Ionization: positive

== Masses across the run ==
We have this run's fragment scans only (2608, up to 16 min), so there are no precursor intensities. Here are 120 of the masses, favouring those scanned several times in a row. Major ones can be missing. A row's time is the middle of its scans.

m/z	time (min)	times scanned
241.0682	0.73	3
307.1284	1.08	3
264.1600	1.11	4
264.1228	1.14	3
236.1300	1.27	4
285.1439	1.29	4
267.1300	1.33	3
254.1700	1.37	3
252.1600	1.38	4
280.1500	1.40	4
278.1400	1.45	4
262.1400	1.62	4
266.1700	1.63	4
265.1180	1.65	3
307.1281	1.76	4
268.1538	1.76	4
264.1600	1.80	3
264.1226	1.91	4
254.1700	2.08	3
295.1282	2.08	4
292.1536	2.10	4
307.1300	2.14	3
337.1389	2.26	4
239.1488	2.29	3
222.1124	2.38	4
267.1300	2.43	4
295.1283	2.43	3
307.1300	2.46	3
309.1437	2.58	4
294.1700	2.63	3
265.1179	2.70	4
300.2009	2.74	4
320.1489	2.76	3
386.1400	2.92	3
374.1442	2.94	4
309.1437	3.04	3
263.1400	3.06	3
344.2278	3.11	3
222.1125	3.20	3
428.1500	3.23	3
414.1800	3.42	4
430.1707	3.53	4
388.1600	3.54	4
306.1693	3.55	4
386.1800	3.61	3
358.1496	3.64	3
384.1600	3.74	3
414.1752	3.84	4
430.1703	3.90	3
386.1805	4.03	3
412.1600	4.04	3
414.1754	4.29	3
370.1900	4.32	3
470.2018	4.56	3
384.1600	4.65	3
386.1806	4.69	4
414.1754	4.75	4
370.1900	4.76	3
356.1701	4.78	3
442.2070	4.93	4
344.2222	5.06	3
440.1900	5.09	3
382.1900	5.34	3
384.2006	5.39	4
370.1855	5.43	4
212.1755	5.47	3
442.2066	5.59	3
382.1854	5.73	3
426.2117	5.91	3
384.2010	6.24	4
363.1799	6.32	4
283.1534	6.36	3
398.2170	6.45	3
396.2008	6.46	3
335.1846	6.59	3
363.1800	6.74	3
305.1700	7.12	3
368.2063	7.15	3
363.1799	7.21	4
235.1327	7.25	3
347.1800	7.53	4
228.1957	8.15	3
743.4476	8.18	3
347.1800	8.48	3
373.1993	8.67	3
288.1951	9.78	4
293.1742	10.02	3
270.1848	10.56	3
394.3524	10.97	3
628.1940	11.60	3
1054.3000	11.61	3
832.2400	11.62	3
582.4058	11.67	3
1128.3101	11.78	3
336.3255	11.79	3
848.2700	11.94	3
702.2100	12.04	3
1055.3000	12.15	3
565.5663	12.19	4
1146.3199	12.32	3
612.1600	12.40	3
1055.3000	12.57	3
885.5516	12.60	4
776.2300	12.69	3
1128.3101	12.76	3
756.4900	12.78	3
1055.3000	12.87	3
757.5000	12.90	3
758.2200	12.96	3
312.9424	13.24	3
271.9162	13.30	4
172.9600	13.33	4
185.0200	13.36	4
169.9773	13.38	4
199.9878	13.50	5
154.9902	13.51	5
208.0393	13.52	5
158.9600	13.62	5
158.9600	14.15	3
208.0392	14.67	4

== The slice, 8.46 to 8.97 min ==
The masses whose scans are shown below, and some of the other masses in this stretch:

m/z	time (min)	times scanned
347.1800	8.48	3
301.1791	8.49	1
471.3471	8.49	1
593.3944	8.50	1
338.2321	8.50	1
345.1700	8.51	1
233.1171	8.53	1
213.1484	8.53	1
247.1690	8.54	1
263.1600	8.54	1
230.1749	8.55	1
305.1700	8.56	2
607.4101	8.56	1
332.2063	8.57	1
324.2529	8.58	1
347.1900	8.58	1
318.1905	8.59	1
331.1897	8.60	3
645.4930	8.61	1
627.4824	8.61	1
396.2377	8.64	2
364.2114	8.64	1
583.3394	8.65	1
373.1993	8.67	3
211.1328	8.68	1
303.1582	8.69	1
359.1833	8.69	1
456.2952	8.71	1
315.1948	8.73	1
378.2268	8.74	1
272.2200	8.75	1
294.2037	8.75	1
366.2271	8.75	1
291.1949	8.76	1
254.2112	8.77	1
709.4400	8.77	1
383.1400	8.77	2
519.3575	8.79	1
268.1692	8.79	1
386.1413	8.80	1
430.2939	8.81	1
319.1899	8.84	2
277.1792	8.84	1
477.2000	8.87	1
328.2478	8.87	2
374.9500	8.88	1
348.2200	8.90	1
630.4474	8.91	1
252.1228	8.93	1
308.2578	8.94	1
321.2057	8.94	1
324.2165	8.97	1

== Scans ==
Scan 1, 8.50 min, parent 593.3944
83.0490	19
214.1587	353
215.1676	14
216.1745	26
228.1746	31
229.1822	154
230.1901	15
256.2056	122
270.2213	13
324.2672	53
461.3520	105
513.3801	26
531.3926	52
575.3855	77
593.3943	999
Formula candidates: C36H53N2O5+ 0.87. If C36H53N2O5+: assigned product ions: 575.3855 C36H51N2O4+, 531.3926 C35H51N2O2+, 461.3520 C31H45N2O+, 324.2672 C23H34N+, 256.2056 C18H26N+, 230.1901 C16H24N+, 228.1746 C16H22N+, 216.1745 C15H22N+, 214.1587 C15H20N+, 83.0490 C5H7O+. Losses from the precursor: C5H8O4 to 461.3520.

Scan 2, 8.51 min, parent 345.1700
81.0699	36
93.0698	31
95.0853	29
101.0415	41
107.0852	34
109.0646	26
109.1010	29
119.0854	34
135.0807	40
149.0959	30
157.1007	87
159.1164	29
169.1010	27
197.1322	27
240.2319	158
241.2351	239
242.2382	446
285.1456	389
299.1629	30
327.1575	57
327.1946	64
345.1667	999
By mass alone: 169.1010 C13H13+, 159.1164 C12H15+, 157.1007 C12H13+, 149.0959 C10H13O+, 135.0807 C9H11O+, 119.0854 C9H11+, 109.1010 C8H13+, 109.0646 C7H9O+, 107.0852 C8H11+, 95.0853 C7H11+, 93.0698 C7H9+, 81.0699 C6H9+.

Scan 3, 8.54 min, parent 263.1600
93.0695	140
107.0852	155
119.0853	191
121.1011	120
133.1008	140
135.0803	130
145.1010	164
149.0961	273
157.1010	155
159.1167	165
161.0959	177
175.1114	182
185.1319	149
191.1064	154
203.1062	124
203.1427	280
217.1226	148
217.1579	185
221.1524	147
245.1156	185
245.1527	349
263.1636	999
By mass alone: 121.1011 C9H13+, 107.0852 C8H11+, 93.0695 C7H9+.

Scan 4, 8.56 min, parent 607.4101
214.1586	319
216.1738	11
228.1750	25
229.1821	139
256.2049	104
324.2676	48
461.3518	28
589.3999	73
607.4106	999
Formula candidates: C37H55N2O5+ 0.87. Top candidate: [M+H]+ of C37H54N2O5. If C37H55N2O5+: peaks explained: 589.3999 C37H53N2O4+, 461.3518 C31H45N2O+, 324.2676 C23H34N+, 256.2049 C18H26N+, 228.1750 C16H22N+, 214.1586 C15H20N+. Losses from the precursor: H2O to 589.3999.

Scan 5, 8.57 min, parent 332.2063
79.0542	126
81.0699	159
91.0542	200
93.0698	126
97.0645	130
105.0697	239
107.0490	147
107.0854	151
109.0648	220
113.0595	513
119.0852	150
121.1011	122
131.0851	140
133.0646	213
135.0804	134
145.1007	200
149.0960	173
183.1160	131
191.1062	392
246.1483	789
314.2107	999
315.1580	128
By mass alone: 131.0851 C10H11+, 121.1011 C9H13+, 119.0852 C9H11+, 113.0595 C6H9O2+, 109.0648 C7H9O+, 107.0854 C8H11+, 107.0490 C7H7O+, 105.0697 C8H9+, 97.0645 C6H9O+, 93.0698 C7H9+, 91.0542 C7H7+, 81.0699 C6H9+, 79.0542 C6H7+.

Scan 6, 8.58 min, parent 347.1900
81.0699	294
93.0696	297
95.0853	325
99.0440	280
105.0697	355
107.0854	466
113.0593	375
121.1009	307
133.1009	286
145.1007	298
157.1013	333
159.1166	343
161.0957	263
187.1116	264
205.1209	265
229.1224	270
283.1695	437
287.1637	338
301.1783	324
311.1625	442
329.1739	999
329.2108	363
Reads as calcium adduct ion (CaC16H34NO2Cl+). Estimated probability 0.64.

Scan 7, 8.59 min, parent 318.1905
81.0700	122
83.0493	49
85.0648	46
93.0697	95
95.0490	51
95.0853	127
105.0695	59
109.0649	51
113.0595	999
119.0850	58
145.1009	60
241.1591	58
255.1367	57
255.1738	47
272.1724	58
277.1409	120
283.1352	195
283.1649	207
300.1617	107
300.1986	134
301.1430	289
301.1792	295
Composition C15H28NO6+; not identified further. A better scan would help confirm this.

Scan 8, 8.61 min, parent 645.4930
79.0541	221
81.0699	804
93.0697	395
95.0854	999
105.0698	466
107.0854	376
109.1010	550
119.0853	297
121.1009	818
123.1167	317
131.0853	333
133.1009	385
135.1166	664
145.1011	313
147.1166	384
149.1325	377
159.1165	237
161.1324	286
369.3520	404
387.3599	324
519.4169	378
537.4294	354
Best ion formula, uncertain: C36H69O9+. Another ion of the same compound would help confirm this. Estimated probability 0.75.
Peaks: 79.0541 C6H7+ | 81.0699 C6H9+ | 93.0697 C7H9+ | 95.0854 C7H11+ | 105.0698 C8H9+ | 107.0854 C8H11+ | 109.1010 C8H13+ | 119.0853 C9H11+ | 121.1009 C9H13+ | 123.1167 C9H15+ | 131.0853 C10H11+ | 135.1166 C10H15+ | 147.1166 C11H15+ | 149.1325 C11H17+ | 159.1165 C12H15+ | 161.1324 C12H17+

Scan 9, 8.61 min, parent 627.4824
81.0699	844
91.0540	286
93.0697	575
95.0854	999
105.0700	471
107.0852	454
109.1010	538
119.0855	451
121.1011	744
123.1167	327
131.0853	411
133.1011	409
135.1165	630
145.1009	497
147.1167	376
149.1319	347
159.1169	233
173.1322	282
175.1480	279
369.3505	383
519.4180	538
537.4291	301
Ion C36H67O8+, likely [M+H]+ of C36H66O8; structure open. Estimated probability 0.84.
Peaks: 81.0699 C6H9+ | 91.0540 C7H7+ | 93.0697 C7H9+ | 95.0854 C7H11+ | 105.0700 C8H9+ | 107.0852 C8H11+ | 109.1010 C8H13+ | 119.0855 C9H11+ | 121.1011 C9H13+ | 123.1167 C9H15+ | 131.0853 C10H11+ | 135.1165 C10H15+ | 147.1167 C11H15+ | 149.1319 C11H17+ | 159.1169 C12H15+ | 173.1322 C13H17+ | 175.1480 C13H19+ | 537.4291 C36H57O3+

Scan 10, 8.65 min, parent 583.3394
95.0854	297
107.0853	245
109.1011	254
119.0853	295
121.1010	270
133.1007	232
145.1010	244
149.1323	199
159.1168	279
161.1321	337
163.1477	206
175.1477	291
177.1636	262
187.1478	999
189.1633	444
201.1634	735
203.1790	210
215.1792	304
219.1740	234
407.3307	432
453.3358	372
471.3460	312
Formula candidates: C31H52O8P+ 0.40. By mass alone: 163.1477 C12H19+, 161.1321 C12H17+, 159.1168 C12H15+, 149.1323 C11H17+, 121.1010 C9H13+, 119.0853 C9H11+, 109.1011 C8H13+, 107.0853 C8H11+, 95.0854 C7H11+.

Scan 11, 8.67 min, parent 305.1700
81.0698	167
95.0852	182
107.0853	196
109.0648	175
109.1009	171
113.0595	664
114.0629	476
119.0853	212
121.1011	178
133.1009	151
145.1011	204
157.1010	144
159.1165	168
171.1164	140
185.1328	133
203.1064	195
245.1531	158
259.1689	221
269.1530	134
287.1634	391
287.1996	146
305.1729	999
By mass alone: 157.1010 C12H13+, 121.1011 C9H13+, 113.0595 C6H9O2+, 109.1009 C8H13+, 109.0648 C7H9O+, 107.0853 C8H11+, 95.0852 C7H11+, 81.0698 C6H9+.

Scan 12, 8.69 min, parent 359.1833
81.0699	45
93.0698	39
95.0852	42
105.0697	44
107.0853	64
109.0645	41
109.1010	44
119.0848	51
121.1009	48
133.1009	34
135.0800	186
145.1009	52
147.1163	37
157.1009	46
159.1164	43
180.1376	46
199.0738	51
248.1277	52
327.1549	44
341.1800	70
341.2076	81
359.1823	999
Best ion formula, uncertain: C19H28NaO5+. Estimated probability 0.61.
Peaks: 81.0699 C6H9+ | 93.0698 C7H9+ | 95.0852 C7H11+ | 105.0697 C8H9+ | 107.0853 C8H11+ | 109.0645 C7H9O+ | 109.1010 C8H13+ | 119.0848 C9H11+ | 121.1009 C9H13+ | 135.0800 C9H11O+ | 147.1163 C11H15+ | 157.1009 C12H13+ | 159.1164 C12H15+ | 327.1549 C18H24NaO4+ (loss of CH4O) | 359.1823 C19H28NaO5+ (precursor)

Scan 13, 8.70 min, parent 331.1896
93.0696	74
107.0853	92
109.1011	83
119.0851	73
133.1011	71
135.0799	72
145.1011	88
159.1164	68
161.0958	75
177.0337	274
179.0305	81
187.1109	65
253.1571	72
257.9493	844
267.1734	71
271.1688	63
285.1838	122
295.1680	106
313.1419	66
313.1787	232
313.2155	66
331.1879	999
Composition C20H27O4+; not identified further. Estimated probability 1.00.
Peaks: 93.0696 C7H9+ | 107.0853 C8H11+ | 109.1011 C8H13+ | 119.0851 C9H11+ | 135.0799 C9H11O+ | 159.1164 C12H15+ | 161.0958 C11H13O+ | 187.1109 C13H15O+ | 267.1734 C19H23O+ (loss of CH2O2 + H2O) | 271.1688 C18H23O2+ (loss of C2H4O2) | 285.1838 C19H25O2+ (loss of CH2O2) | 295.1680 C20H23O2+ (loss of 2 H2O) | 313.1787 C20H25O3+ (loss of H2O) | 331.1879 C20H27O4+ (precursor)

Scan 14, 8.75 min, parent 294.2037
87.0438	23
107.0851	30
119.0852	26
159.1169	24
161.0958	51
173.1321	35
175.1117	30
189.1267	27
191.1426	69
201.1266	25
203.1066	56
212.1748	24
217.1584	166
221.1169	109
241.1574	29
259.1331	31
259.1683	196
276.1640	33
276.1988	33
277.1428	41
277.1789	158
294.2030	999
Composition C15H29NNaO3+; not identified further. Another ion of the same compound would help confirm this.

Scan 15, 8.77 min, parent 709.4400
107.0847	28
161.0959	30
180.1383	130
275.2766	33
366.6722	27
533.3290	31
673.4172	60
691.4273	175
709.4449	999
Losses from the precursor: H2O to 691.4273, 2 H2O to 673.4172.

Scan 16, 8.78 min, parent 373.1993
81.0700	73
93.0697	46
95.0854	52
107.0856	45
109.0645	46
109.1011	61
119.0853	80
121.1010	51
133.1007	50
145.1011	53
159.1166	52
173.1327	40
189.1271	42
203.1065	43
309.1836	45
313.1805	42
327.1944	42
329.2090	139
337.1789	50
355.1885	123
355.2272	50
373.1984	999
Composition C22H29O5+; not identified further. A better scan would help confirm this. Estimated probability 0.98.
Possible structures for C22H28O5 [M+H]+ (probability): meprednisone, CC1CC2C3CCC4=CC(=O)C=CC4(C)C3C(=O)CC2(C)C1(O)C(=O)CO 12% | CC1CC2C3CCC4=CC(=O)CCC4(C)C3C(=O)CC2(C)C1C(=O)C(=O)O 6% | not listed 82%
Peaks: 81.0700 C6H9+ | 93.0697 C7H9+ | 95.0854 C7H11+ | 107.0856 C8H11+ | 109.0645 C7H9O+ | 109.1011 C8H13+ | 119.0853 C9H11+ | 121.1010 C9H13+ | 159.1166 C12H15+ | 173.1327 C13H17+ | 189.1271 C13H17O+ | 203.1065 C13H15O2+ | 309.1836 C21H25O2+ (loss of CH2O2 + H2O) | 313.1805 C20H25O3+ (loss of C2H4O2) | 327.1944 C21H27O3+ (loss of CH2O2) | 337.1789 C22H25O3+ (loss of 2 H2O) | 355.1885 C22H27O4+ (loss of H2O) | 373.1984 C22H29O5+ (precursor)

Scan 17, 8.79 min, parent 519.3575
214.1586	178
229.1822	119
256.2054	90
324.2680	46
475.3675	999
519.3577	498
Ion C33H47N2O3+, likely [M+H]+ of C33H46N2O3; structure open. Estimated probability 0.73.
Peaks: 214.1586 C15H20N+ | 229.1822 C16H23N+• | 256.2054 C18H26N+ | 324.2680 C23H34N+ | 475.3675 C32H47N2O+ (loss of CO2) | 519.3577 C33H47N2O3+ (precursor)

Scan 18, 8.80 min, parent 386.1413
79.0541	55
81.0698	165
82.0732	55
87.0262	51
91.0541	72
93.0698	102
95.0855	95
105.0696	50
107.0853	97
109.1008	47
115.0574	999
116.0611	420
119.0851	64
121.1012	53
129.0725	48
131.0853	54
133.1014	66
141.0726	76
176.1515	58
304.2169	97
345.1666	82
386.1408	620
By mass alone: 131.0853 C10H11+, 121.1012 C9H13+, 119.0851 C9H11+, 107.0853 C8H11+, 105.0696 C8H9+, 95.0855 C7H11+, 93.0698 C7H9+, 91.0541 C7H7+, 81.0698 C6H9+, 79.0541 C6H7+.

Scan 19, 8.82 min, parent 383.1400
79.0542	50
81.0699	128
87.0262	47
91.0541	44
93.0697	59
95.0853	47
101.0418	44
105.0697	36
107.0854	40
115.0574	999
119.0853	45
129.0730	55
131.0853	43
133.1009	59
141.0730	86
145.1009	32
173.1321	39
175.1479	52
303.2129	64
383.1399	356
By mass alone: 93.0697 C7H9+, 81.0699 C6H9+, 79.0542 C6H7+.

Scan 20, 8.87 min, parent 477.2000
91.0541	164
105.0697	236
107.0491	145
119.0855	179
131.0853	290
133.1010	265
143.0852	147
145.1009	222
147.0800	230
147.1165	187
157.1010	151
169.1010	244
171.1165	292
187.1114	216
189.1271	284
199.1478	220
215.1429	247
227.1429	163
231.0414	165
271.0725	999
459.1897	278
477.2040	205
Losses from the precursor: H2O to 459.1897. By mass alone: 171.1165 C13H15+, 169.1010 C13H13+, 157.1010 C12H13+, 147.1165 C11H15+, 143.0852 C11H11+, 131.0853 C10H11+, 119.0855 C9H11+, 107.0491 C7H7O+, 105.0697 C8H9+, 91.0541 C7H7+.

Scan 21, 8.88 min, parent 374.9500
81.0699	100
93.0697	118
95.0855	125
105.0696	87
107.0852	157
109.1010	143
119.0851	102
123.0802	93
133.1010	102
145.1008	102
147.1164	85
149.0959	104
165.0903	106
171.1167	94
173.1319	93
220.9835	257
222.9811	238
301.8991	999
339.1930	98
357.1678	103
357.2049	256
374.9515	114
By mass alone: 173.1319 C13H17+, 171.1167 C13H15+, 149.0959 C10H13O+, 147.1164 C11H15+, 123.0802 C8H11O+, 119.0851 C9H11+, 109.1010 C8H13+, 107.0852 C8H11+, 105.0696 C8H9+, 95.0855 C7H11+, 93.0697 C7H9+, 81.0699 C6H9+.

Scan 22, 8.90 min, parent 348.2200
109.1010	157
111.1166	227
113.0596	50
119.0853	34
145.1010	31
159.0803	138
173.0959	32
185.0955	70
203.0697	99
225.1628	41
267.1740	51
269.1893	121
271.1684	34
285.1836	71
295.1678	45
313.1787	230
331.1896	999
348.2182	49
By mass alone: 113.0596 C6H9O2+, 111.1166 C8H15+, 109.1010 C8H13+.

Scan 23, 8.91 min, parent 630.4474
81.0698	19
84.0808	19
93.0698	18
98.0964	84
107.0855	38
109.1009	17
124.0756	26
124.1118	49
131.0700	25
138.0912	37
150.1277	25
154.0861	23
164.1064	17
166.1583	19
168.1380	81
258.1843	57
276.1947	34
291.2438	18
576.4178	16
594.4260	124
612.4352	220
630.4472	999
Ion C36H60N3O6+, likely [M+H]+ of C36H59N3O6; structure open. Estimated probability 0.87.
Peaks: 81.0698 C6H9+ | 84.0808 C5H10N+ | 93.0698 C7H9+ | 98.0964 C6H12N+ | 107.0855 C8H11+ | 109.1009 C8H13+ | 124.0756 C7H10NO+ | 124.1118 C8H14N+ | 131.0700 C6H11O3+ | 138.0912 C8H12NO+ | 150.1277 C10H16N+ | 154.0861 C8H12NO2+ | 164.1064 C10H14NO+ | 166.1583 C11H20N+ | 168.1380 C10H18NO+ | 258.1843 C17H24NO+ | 276.1947 C17H26NO2+ | 291.2438 C18H31N2O+ | 594.4260 C36H56N3O4+ (loss of 2 H2O) | 612.4352 C36H58N3O5+ (loss of H2O) | 630.4472 C36H60N3O6+ (precursor)

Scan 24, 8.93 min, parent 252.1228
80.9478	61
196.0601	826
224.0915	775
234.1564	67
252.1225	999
Likely CCOC(=O)c1cc(C(=O)OCC)c(C)nc1C (C13H17NO4, [M+H]+). Estimated probability 0.73. Class: Pyridines and derivatives.
Possible structures for C13H17NO4 [M+H]+ (probability): CCOC(=O)c1cc(C(=O)OCC)c(C)nc1C 73% | diethyl 2-ethylpyridine-3,5-dicarboxylate, CCOC(=O)c1cnc(CC)c(C(=O)OCC)c1 8% | not listed 19%
Peaks: 196.0601 C9H10NO4+ (loss of C4H8) | 224.0915 C11H14NO4+ (loss of C2H4) | 252.1225 C13H18NO4+ (precursor)

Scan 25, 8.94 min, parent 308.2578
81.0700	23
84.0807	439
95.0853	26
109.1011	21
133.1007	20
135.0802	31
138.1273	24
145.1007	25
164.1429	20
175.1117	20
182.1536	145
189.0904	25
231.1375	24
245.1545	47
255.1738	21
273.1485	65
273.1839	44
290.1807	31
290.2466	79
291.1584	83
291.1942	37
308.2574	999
Ion C19H34NO2+, likely [M+H]+ of C19H33NO2; structure open. Estimated probability 0.85.
Peaks: 81.0700 C6H9+ | 84.0807 C5H10N+ | 95.0853 C7H11+ | 109.1011 C8H13+ | 135.0802 C9H11O+ | 138.1273 C9H16N+ | 164.1429 C11H18N+ | 182.1536 C11H20NO+ | 290.2466 C19H32NO+ (loss of H2O) | 308.2574 C19H34NO2+ (precursor)

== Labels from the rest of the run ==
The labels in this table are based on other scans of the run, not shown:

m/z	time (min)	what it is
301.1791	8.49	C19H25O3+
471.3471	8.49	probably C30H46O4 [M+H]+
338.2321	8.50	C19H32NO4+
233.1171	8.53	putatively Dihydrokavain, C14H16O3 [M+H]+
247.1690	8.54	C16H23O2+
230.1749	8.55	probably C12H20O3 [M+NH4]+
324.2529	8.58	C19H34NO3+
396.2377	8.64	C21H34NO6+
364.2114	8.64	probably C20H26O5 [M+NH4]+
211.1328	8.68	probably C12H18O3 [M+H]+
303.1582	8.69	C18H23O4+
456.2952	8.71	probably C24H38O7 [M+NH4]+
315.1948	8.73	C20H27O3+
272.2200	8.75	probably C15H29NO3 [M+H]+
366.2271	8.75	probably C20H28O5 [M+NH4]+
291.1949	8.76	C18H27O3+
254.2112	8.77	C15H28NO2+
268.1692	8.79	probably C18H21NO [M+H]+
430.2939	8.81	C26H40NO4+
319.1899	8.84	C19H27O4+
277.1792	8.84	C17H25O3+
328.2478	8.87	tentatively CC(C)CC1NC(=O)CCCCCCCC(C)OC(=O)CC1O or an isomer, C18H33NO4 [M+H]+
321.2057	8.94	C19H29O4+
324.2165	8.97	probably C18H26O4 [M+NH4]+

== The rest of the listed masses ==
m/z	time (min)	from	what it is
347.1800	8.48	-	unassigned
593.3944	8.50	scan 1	unassigned
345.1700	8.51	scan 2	unassigned
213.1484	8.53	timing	probably [M+H]+ of the molecule that gives 230.1749 (C12H20O3)
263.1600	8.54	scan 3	unassigned
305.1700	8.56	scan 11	unassigned
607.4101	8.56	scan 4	unassigned
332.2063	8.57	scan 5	unassigned
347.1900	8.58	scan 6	probably a calcium adduct ion
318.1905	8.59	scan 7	probably C15H28NO6+
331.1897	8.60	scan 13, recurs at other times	C20H27O4+ (perhaps background, or a peak's tail)
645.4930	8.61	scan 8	tentatively C36H69O9+
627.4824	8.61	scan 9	probably C36H66O8 [M+H]+
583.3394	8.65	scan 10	unassigned
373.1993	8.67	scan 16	probably C22H29O5+
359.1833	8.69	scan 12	tentatively C19H28NaO5+
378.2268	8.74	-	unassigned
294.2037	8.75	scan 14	probably C15H29NNaO3+
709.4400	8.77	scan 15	unassigned
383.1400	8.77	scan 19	unassigned
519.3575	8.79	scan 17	probably C33H46N2O3 [M+H]+
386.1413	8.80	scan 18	unassigned
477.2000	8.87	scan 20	unassigned
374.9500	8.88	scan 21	unassigned
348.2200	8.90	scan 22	unassigned
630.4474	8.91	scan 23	probably C36H59N3O6 [M+H]+
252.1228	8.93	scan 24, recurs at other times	likely CCOC(=O)c1cc(C(=O)OCC)c(C)nc1C, C13H17NO4 [M+H]+ (perhaps background, or a peak's tail)
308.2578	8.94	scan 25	probably C19H33NO2 [M+H]+

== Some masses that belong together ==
- At 8.55 min, 2 masses probably come from one molecule, C12H20O3: 230.1749 [M+NH4]+ and 213.1484 [M+H]+.